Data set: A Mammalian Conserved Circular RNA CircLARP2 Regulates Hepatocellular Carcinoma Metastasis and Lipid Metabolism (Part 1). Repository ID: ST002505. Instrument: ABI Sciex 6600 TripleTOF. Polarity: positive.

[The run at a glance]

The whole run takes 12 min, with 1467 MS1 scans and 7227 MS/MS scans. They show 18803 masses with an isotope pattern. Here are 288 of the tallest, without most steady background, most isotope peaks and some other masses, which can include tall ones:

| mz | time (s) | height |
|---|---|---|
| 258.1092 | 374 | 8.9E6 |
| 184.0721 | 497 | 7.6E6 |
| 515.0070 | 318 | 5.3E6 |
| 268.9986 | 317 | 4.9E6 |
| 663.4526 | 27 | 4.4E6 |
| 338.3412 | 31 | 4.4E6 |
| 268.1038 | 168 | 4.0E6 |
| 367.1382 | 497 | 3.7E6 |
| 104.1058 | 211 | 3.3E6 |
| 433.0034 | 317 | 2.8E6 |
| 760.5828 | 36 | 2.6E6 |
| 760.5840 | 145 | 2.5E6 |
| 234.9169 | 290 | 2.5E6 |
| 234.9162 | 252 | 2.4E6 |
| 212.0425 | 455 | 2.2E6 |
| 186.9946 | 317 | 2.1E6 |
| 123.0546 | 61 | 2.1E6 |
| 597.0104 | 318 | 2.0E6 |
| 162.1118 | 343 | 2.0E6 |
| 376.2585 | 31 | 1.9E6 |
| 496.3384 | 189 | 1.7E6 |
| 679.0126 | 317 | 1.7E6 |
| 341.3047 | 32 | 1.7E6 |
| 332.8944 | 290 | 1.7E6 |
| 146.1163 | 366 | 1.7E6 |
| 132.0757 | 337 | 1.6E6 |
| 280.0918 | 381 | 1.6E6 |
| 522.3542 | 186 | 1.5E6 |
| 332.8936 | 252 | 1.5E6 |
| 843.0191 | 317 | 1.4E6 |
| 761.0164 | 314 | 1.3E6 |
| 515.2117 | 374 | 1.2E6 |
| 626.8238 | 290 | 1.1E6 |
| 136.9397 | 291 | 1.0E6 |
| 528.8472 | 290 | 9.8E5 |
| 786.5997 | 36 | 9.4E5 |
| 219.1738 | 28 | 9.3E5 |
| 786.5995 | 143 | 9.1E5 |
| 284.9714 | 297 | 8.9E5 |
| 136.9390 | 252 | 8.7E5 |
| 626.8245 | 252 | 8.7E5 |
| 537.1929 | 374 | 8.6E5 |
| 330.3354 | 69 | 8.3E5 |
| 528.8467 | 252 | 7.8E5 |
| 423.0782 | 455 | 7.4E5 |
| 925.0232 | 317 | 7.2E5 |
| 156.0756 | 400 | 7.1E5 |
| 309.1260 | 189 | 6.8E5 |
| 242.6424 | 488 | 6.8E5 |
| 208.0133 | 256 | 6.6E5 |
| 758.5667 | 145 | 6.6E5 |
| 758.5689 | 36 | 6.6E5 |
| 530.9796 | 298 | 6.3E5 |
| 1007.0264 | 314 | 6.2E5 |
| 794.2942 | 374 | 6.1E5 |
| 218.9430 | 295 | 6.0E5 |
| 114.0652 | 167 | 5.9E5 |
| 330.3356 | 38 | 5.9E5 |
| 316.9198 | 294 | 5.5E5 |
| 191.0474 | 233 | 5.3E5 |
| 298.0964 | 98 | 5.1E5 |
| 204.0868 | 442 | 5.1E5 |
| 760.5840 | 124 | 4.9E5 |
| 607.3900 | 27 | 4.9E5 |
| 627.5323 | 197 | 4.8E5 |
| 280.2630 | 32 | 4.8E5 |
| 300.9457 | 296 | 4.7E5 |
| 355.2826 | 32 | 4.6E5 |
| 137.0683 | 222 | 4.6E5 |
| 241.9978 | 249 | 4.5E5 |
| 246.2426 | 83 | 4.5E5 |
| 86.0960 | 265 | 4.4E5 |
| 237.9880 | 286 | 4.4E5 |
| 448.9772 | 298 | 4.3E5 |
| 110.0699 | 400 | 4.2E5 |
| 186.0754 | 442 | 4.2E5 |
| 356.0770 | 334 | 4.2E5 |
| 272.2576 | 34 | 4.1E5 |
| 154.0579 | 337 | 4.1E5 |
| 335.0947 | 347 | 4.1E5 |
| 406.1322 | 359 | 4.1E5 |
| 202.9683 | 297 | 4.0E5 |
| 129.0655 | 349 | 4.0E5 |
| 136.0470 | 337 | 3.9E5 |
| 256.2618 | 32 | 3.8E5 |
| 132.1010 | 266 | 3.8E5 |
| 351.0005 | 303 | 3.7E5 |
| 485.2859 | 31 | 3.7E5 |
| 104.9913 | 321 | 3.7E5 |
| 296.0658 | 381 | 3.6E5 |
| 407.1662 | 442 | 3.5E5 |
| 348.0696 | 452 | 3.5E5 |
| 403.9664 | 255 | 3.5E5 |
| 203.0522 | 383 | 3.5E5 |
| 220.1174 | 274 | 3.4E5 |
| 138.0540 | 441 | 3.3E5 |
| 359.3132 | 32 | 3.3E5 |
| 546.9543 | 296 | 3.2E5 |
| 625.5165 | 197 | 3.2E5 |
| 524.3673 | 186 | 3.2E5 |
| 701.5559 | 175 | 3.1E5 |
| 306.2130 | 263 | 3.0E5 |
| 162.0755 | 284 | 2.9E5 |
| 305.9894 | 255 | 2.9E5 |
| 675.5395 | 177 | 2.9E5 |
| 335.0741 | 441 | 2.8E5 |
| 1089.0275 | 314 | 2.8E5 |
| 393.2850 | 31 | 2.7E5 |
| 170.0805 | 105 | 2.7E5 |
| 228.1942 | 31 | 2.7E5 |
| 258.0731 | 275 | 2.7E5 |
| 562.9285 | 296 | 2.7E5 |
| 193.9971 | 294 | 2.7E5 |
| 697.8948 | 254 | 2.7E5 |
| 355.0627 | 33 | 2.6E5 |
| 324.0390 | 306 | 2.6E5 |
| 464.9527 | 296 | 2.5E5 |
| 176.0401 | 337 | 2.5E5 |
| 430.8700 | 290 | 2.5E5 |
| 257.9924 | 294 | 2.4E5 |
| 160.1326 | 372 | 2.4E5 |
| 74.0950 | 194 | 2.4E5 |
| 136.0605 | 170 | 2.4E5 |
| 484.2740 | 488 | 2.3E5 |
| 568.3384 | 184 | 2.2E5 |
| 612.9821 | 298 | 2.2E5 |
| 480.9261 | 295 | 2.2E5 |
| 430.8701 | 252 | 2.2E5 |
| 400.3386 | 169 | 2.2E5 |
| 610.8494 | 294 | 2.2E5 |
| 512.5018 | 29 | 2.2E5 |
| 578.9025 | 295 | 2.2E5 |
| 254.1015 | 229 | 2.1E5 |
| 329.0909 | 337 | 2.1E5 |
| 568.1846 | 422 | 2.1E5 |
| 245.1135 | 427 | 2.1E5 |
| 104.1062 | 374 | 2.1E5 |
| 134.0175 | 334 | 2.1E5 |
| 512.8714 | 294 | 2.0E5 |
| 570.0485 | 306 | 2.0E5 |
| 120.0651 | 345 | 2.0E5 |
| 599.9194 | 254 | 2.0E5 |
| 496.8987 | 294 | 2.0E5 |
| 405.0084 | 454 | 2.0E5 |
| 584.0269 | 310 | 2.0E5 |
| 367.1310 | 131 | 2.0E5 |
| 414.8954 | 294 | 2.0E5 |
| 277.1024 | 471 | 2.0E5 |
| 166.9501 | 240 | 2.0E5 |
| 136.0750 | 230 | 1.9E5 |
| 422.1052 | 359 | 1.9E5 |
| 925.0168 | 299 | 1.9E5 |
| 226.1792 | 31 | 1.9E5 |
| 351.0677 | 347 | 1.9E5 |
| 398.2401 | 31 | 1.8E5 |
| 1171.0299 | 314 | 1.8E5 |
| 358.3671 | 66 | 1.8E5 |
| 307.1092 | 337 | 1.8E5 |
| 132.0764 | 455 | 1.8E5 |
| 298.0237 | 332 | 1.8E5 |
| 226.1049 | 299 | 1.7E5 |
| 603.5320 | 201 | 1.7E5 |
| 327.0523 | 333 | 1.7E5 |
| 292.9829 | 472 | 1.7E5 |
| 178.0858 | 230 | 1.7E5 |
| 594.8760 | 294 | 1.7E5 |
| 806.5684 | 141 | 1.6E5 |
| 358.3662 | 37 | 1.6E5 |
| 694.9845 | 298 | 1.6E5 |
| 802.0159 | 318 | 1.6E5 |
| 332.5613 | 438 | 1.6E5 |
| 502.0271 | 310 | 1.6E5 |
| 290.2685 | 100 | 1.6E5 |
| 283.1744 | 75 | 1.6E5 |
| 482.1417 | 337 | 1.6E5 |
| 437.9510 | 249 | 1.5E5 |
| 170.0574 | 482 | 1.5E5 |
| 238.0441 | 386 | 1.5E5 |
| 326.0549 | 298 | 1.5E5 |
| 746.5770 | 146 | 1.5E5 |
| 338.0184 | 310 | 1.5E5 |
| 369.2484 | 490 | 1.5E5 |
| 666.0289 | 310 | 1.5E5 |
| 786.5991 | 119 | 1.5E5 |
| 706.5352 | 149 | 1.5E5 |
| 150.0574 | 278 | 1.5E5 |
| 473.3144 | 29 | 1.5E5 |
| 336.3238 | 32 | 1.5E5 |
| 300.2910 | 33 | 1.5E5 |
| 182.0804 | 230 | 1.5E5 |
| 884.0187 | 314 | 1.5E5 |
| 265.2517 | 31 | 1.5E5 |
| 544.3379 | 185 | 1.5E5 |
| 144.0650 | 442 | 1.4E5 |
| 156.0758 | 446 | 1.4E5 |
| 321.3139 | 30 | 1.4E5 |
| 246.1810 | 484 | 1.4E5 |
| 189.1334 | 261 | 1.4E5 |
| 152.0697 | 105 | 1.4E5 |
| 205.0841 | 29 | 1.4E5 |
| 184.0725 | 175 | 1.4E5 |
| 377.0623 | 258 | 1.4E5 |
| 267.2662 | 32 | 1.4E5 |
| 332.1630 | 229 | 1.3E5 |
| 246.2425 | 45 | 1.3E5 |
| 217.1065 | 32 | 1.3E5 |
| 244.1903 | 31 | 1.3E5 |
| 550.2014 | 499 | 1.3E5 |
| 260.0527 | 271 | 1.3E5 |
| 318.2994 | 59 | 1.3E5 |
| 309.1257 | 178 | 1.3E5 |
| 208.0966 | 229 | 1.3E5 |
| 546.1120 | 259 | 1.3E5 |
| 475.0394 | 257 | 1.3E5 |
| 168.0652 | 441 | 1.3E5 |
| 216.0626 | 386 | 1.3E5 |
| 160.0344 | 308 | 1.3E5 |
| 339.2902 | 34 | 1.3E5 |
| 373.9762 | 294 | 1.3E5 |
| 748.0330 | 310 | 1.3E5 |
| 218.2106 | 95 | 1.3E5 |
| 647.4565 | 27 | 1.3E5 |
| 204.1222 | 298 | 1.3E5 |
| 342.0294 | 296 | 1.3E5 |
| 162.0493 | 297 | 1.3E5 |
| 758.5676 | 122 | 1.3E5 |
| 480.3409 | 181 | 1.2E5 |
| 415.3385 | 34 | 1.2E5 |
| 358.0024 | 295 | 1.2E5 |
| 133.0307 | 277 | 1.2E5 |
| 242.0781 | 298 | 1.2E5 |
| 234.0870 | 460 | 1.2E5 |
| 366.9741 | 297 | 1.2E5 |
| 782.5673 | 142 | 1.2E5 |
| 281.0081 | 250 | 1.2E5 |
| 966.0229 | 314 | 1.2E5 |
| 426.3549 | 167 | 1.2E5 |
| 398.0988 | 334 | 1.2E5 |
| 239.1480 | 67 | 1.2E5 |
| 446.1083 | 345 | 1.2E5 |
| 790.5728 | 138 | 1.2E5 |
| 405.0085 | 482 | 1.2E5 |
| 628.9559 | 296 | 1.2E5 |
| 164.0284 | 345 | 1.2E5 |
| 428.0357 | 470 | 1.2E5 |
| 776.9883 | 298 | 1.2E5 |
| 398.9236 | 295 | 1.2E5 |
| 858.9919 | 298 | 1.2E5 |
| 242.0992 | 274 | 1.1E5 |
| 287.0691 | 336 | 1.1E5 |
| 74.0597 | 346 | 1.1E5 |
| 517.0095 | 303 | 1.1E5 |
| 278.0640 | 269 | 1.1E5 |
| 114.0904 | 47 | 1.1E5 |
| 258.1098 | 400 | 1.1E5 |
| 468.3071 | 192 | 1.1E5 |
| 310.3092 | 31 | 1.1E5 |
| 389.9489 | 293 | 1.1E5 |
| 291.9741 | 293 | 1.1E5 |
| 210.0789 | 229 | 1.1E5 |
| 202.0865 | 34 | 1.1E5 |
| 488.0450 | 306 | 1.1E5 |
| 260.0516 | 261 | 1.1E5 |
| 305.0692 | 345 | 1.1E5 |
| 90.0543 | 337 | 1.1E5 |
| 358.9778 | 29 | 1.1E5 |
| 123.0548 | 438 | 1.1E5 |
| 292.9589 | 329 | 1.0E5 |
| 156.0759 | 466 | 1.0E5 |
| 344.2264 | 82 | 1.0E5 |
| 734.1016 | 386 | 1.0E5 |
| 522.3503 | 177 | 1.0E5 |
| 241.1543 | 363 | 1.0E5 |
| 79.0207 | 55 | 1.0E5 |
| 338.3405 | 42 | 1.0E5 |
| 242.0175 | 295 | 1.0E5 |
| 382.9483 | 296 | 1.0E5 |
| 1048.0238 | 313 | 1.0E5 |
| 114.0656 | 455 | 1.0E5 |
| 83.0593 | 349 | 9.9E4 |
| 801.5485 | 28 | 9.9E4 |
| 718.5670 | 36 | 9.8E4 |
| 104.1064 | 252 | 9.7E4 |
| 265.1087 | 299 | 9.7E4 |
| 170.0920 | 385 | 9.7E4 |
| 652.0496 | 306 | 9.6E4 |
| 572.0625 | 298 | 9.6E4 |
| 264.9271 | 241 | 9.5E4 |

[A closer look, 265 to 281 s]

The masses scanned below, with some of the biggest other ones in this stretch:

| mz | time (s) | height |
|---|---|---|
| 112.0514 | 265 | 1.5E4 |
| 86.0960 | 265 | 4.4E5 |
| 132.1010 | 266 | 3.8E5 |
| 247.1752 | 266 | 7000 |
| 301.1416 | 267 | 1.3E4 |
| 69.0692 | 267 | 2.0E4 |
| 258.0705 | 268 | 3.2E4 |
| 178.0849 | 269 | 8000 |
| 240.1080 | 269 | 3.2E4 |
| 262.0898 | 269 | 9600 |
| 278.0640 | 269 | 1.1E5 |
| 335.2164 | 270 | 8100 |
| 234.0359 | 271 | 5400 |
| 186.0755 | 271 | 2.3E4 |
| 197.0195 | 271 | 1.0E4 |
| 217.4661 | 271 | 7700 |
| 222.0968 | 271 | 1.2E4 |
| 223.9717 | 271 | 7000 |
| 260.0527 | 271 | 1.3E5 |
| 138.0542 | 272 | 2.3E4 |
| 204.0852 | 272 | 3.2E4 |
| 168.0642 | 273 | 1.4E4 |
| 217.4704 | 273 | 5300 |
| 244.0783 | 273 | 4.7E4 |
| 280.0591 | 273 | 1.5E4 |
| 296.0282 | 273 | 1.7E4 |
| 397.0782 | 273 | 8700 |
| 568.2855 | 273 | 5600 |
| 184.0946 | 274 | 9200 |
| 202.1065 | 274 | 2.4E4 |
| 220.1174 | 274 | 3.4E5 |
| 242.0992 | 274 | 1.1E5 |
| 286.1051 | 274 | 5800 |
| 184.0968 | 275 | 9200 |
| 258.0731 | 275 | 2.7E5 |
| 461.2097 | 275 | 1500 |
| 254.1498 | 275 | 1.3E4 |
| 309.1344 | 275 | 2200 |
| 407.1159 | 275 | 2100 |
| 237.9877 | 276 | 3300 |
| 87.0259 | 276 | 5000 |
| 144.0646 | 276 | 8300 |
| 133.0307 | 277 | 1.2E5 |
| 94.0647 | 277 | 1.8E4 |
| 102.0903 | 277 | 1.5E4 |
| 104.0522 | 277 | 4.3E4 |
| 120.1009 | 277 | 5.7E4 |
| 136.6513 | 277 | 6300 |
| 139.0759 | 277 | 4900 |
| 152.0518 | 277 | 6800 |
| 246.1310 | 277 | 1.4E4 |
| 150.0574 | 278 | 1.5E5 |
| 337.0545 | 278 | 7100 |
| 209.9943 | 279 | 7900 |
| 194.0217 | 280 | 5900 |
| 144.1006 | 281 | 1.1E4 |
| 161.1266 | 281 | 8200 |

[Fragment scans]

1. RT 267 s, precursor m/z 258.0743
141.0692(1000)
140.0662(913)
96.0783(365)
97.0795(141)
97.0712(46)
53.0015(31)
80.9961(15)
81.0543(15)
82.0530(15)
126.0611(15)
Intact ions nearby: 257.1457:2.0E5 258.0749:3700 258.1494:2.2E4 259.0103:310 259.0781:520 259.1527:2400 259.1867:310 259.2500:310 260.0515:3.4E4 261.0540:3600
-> Tentative composition C9H17KNO5+. Another ion of the same compound would help confirm this. Some main peaks are unassigned, so the spectrum may be mixed. The spectrum may be mixed.

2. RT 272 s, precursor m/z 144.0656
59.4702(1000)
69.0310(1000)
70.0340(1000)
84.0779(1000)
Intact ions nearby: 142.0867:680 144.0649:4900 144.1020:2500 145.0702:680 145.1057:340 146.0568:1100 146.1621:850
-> The ion is C6H10NO3+. Possibly formed in the source. Some main peaks are unassigned, so the spectrum may be mixed.

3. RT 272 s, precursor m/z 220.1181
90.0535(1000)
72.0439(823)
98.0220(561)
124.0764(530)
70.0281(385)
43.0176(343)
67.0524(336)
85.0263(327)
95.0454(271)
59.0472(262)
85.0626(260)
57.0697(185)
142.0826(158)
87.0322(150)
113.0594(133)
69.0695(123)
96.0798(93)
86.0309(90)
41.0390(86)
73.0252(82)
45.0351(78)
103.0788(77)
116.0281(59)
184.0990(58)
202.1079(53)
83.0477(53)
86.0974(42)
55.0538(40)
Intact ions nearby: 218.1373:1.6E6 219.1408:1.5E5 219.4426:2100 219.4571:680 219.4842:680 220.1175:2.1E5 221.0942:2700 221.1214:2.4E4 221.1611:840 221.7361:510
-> Appears at about the same time as scan 1, and the two masses fit one molecule, C9H17NO5, as [M+K]+ there and [M+H]+ here. pantothenic acid, C9H17NO5, [M+H]+, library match (level 2). SMILES CC(C)(CO)C(O)C(=O)NCCC(=O)O.
Assigned peaks: 41.0390 C3H5+; 43.0176 C2H3O+; 55.0538 C4H7+; 57.0697 C4H9+; 69.0695 C5H9+; 70.0281 C3H4NO+; 72.0439 C3H6NO+; 83.0477 C5H7O+; 86.0974 C5H12N+; 90.0535 C3H8NO2+; 96.0798 C6H10N+; 113.0594 C6H9O2+; 124.0764 C7H10NO+; 202.1079 C9H16NO4+

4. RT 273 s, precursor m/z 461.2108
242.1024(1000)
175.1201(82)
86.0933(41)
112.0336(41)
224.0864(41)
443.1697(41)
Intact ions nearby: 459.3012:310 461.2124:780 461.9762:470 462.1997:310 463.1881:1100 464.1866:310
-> Elutes with scan 3, and together they fit one molecule, C9H17NO5, as [M+H]+ there and [2M+Na]+ here. That would make the ion C18H34N2NaO10+.
Assigned peaks: 175.1201 C9H16N2Na+; 242.1024 C11H16NO5+

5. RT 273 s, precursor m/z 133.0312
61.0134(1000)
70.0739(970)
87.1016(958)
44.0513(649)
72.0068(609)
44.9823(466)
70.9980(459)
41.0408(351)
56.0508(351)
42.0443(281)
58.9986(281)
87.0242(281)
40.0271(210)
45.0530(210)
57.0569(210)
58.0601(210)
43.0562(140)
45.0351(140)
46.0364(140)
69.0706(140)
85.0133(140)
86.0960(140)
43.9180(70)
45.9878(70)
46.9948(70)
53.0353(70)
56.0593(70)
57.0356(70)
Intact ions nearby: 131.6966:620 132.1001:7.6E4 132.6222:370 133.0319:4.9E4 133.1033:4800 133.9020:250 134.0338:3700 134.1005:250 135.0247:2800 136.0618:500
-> By mass alone: 69.0706 C5H9+.

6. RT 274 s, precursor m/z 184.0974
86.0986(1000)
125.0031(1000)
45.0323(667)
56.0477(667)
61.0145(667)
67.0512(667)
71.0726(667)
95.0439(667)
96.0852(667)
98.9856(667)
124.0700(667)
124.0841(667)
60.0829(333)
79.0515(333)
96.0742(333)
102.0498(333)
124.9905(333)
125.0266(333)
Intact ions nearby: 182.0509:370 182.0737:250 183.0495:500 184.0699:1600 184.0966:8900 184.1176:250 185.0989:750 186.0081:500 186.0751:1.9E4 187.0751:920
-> Tentative composition C9H14NO3+. Another ion of the same compound would help confirm this. Some main peaks are unassigned, so the spectrum may be mixed.

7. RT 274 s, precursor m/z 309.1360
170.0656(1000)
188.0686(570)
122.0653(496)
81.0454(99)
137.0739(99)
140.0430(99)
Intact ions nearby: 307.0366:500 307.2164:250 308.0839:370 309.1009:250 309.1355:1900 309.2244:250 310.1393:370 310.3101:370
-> Tentative composition C14H21N4O2S+. A better scan would help confirm this. Some main peaks are unassigned, so the spectrum may be mixed.

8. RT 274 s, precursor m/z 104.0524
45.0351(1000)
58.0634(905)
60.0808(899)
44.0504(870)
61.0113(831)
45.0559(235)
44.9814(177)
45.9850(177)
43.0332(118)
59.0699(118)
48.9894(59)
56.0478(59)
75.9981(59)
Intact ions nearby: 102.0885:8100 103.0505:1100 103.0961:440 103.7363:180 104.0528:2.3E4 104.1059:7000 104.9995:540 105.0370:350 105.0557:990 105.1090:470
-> Tentative composition C4H10NS+. The call may need more than this one scan.

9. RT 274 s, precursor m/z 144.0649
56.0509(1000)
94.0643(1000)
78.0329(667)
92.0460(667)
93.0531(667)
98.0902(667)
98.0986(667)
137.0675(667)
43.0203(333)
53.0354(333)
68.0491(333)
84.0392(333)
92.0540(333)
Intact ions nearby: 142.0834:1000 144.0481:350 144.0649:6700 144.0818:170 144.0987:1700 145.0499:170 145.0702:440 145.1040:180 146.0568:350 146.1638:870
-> Tentative composition C6H10NO3+. A better scan would help confirm this.

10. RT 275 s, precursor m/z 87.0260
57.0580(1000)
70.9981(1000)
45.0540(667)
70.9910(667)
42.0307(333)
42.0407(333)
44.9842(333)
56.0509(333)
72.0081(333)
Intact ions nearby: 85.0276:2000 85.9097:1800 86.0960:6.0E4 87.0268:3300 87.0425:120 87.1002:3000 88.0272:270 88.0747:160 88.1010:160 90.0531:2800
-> Tentative composition C4H7S+. Possibly formed in the source. Some main peaks are unassigned, so the spectrum may be mixed. The spectrum may be mixed.

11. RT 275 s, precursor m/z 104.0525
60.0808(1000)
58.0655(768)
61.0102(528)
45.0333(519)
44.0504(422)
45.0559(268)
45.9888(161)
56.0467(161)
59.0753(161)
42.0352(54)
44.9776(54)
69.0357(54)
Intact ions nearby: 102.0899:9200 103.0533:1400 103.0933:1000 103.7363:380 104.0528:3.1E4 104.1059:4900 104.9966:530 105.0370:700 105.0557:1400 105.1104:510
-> Likely formula C4H9NS ([M+H]+, ion C4H10NS+).
Assigned peaks: 44.0504 C2H6N+; 58.0655 C3H8N+; 60.0808 C3H10N+; 61.0102 C2H5S+
Candidates for C4H9NS [M+H]+, with the chance of each: Thiomorpholine, C1CSCCN1 (26%); 2-methyl-1,3-thiazolidine, CC1NCCS1 (5%); something else (69%)

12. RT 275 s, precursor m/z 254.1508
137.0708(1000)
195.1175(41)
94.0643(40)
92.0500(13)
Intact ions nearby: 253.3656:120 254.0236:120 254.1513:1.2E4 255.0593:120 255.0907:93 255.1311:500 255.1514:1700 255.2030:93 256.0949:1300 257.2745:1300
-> Tentative composition C12H20N3O3+.
Assigned peaks: 137.0708 C7H9N2O+

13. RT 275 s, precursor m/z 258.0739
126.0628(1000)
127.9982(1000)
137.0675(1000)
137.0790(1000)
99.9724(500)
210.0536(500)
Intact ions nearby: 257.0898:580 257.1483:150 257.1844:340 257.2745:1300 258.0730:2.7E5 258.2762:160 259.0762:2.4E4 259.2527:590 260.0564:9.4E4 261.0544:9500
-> Appears at about the same time as scan 3, and together they fit one molecule, C9H17NO5, as [M+H]+ there and [M+K]+ here. The ion is then C9H17KNO5+.

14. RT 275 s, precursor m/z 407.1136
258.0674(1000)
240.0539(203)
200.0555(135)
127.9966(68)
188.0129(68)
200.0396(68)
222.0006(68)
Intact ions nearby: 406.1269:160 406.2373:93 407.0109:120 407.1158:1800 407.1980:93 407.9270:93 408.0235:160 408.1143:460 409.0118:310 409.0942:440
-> Formula candidates: C15H23N2O9S+ 0.10.

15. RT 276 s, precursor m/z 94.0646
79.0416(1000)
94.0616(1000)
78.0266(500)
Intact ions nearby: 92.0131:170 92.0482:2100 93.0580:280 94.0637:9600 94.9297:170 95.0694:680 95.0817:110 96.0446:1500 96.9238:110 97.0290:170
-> The ion is C6H8N+. A better scan would help confirm this.
Candidates for C6H7N [M+H]+, with the chance of each: 2-Methylpyridine, Cc1ccccn1 (13%); 3-Methylpyridine, Cc1cccnc1 (11%); 4-Methylpyridine, Cc1ccncc1 (10%); Aniline, Nc1ccccc1 (5%); something else (61%)

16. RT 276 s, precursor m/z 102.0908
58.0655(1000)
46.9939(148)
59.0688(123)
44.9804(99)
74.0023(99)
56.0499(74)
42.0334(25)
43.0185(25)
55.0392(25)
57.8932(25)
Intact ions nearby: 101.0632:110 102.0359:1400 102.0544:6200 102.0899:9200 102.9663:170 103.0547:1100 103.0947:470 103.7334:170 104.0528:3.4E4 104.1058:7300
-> Tentative composition C5H12NO+.
Assigned peaks: 56.0499 C3H6N+; 58.0655 C3H8N+
Candidates for C5H11NO [M+H]+, with the chance of each: N-Methylmorpholine, CN1CCOCC1 (10%); something else (90%)

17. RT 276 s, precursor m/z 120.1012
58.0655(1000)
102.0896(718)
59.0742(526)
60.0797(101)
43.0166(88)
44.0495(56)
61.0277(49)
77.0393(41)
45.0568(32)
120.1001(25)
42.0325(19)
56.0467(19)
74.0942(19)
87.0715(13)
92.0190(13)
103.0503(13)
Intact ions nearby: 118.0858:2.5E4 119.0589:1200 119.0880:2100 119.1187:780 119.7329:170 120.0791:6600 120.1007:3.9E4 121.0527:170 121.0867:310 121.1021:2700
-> The ion is C5H14NO2+. A better scan would help confirm this.

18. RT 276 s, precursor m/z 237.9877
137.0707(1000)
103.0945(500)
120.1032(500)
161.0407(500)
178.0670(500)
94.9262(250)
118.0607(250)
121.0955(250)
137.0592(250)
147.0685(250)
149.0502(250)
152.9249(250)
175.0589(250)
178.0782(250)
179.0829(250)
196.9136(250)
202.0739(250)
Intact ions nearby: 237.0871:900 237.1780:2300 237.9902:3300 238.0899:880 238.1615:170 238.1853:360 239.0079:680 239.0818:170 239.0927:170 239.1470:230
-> Likely inorganic or metal-containing ion. A better scan would help confirm this.

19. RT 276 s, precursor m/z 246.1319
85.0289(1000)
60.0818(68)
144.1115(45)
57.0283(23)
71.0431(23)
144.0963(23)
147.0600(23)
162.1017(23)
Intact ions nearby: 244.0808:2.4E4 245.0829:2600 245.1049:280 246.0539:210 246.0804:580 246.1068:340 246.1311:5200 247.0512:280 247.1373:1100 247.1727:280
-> acylcarnitine; CAR 4:1;O; C11H19NO5; [M+H]+.
Assigned peaks: 60.0818 C3H10N+; 85.0289 C4H5O2+

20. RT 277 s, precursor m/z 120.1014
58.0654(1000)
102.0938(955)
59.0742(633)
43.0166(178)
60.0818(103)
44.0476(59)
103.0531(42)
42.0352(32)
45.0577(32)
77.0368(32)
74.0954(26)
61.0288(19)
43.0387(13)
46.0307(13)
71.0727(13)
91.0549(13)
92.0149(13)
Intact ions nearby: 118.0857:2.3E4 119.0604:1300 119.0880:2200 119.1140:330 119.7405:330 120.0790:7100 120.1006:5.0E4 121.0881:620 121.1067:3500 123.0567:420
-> The ion is C5H14NO2+. A better scan would help confirm this.

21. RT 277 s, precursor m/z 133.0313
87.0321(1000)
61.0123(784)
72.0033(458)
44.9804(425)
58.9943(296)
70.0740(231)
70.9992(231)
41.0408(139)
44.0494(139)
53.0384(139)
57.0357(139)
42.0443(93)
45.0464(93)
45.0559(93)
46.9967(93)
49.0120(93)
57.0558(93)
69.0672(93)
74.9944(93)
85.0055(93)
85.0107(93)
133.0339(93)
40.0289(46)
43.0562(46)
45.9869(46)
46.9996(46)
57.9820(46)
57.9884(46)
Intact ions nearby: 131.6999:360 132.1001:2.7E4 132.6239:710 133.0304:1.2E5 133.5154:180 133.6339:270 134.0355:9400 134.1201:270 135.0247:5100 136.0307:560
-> The ion is C5H9O2S+. Another ion of the same compound would help confirm this. Some main peaks are unassigned, so the spectrum may be mixed.

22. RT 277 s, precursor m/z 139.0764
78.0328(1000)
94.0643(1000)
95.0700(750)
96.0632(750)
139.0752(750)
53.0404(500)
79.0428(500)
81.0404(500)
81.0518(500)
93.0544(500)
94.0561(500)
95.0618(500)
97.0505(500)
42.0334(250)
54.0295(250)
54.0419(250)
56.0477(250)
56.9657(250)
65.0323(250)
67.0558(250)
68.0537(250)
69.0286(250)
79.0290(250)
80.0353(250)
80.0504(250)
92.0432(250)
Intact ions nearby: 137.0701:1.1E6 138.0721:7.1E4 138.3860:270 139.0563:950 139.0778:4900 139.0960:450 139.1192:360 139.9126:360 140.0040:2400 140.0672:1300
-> Mass differences fit CH3NO to 94.0561. By mass alone: 80.0504 C5H6N+. The spectrum may be mixed.

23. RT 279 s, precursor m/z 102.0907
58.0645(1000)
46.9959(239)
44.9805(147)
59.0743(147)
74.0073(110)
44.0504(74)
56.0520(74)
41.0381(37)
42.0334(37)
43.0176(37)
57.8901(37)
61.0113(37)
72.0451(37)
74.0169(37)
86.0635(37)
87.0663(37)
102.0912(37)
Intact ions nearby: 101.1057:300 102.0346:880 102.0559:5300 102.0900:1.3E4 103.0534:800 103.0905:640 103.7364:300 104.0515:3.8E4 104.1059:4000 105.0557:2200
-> Tentative composition C5H12NO+.
Assigned peaks: 44.0504 C2H6N+; 58.0645 C3H8N+; 102.0912 C5H12NO+ precursor
Candidates for C5H11NO [M+H]+, with the chance of each: N-Methylmorpholine, CN1CCOCC1 (10%); something else (90%)

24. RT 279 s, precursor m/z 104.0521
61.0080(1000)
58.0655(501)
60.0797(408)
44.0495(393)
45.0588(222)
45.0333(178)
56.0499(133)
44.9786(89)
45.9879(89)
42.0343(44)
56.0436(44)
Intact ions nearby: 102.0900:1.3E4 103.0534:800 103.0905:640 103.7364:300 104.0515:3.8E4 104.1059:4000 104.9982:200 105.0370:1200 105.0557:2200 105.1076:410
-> Likely formula C4H9NS ([M+H]+, ion C4H10NS+).
Assigned peaks: 42.0343 C2H4N+; 44.0495 C2H6N+; 44.9786 CHS+; 56.0499 C3H6N+; 58.0655 C3H8N+; 60.0797 C3H10N+
Candidates for C4H9NS [M+H]+, with the chance of each: Thiomorpholine, C1CSCCN1 (25%); 2-methyl-1,3-thiazolidine, CC1NCCS1 (5%); something else (70%)

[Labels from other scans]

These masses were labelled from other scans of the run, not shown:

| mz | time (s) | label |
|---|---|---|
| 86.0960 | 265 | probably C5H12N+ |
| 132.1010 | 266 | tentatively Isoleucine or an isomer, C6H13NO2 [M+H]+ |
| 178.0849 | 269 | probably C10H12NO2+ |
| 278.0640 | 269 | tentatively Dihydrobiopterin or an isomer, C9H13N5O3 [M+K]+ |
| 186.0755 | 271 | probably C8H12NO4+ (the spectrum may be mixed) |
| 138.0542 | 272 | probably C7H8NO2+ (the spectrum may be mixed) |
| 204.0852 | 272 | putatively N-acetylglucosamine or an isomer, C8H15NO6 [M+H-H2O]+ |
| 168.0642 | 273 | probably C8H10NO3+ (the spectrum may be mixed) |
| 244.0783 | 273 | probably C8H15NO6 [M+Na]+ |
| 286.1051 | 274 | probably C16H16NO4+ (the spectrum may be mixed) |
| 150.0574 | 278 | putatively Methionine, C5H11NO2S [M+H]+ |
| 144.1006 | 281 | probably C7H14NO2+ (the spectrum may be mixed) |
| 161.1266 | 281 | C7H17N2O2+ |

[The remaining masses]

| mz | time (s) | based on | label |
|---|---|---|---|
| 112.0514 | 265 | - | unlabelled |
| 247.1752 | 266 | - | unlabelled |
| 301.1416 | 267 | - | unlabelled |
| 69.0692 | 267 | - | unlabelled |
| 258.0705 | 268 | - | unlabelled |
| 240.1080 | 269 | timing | probably [M+H]+ of the molecule that gives 278.0640 (tentatively Dihydrobiopterin or an isomer) |
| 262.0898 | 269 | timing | probably [M+Na]+ of the molecule that gives 278.0640 (tentatively Dihydrobiopterin or an isomer) |
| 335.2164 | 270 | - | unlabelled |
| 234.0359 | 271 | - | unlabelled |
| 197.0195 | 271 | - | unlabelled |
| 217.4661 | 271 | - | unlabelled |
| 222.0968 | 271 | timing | probably [M+H]+ of the molecule that gives 204.0852 (putatively N-acetylglucosamine or an isomer) |
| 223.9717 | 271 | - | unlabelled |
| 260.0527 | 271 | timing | probably [M+K]+ of the molecule that gives 244.0783 (C8H15NO6) |
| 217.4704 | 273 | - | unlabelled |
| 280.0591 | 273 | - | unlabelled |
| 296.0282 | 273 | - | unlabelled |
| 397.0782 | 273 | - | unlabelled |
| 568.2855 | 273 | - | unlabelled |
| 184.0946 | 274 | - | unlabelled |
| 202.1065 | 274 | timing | probably [M+H-H2O]+ of the molecule that gives 220.1174 (putatively pantothenic acid) |
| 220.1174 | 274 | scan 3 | putatively pantothenic acid, C9H17NO5 [M+H]+ |
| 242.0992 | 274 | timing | probably [M+Na]+ of the molecule that gives 220.1174 (putatively pantothenic acid) |
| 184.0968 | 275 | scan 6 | tentatively C9H14NO3+ (the spectrum may be mixed) |
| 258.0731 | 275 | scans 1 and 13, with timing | probably [M+K]+ of the molecule that gives 220.1174 (putatively pantothenic acid) |
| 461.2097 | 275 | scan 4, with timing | probably [2M+Na]+ of the molecule that gives 220.1174 (putatively pantothenic acid) |
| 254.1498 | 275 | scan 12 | tentatively C12H20N3O3+ |
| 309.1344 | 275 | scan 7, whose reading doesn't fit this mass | unlabelled |
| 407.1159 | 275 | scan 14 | unlabelled |
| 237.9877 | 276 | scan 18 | probably an inorganic or metal-containing ion |
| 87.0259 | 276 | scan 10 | tentatively C4H7S+ (the spectrum may be mixed) |
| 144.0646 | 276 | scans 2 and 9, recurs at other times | probably C6H10NO3+ (the spectrum may be mixed) (perhaps background, or a peak's tail) |
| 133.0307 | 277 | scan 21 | probably C5H9O2S+ (the spectrum may be mixed) |
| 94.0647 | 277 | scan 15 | probably C6H8N+ |
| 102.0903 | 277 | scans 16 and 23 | tentatively C5H12NO+ |
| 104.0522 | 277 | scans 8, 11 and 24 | probably C4H9NS [M+H]+ |
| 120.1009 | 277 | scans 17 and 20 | probably C5H14NO2+ |
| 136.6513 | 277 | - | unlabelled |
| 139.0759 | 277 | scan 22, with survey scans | probably an isotope peak of 137.0702 |
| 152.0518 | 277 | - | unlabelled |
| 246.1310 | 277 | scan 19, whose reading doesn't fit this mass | unlabelled |
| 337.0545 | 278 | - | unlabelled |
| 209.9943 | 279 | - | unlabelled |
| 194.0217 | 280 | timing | probably [M+2Na-H]+ of the molecule that gives 150.0574 (putatively Methionine) |

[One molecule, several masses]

- At 269 s, 3 masses probably come from one molecule, tentatively Dihydrobiopterin or an isomer (C9H13N5O3): 278.0640 [M+K]+, 240.1080 [M+H]+ and 262.0898 [M+Na]+.
- At 272 s, 2 masses probably come from one molecule, putatively N-acetylglucosamine or an isomer (C8H15NO6): 204.0852 [M+H-H2O]+ and 222.0968 [M+H]+.
- At 273 s, 2 masses probably come from one molecule, C8H15NO6: 244.0783 [M+Na]+ and 260.0527 [M+K]+.
- At 274 s, 5 masses probably come from one molecule, putatively pantothenic acid (C9H17NO5): 220.1174 [M+H]+, 242.0992 [M+Na]+, 258.0731 [M+K]+, 202.1065 [M+H-H2O]+ and 461.2097 [2M+Na]+.
- At 278 s, 2 masses probably come from one molecule, putatively Methionine (C5H11NO2S): 150.0574 [M+H]+ and 194.0217 [M+2Na-H]+.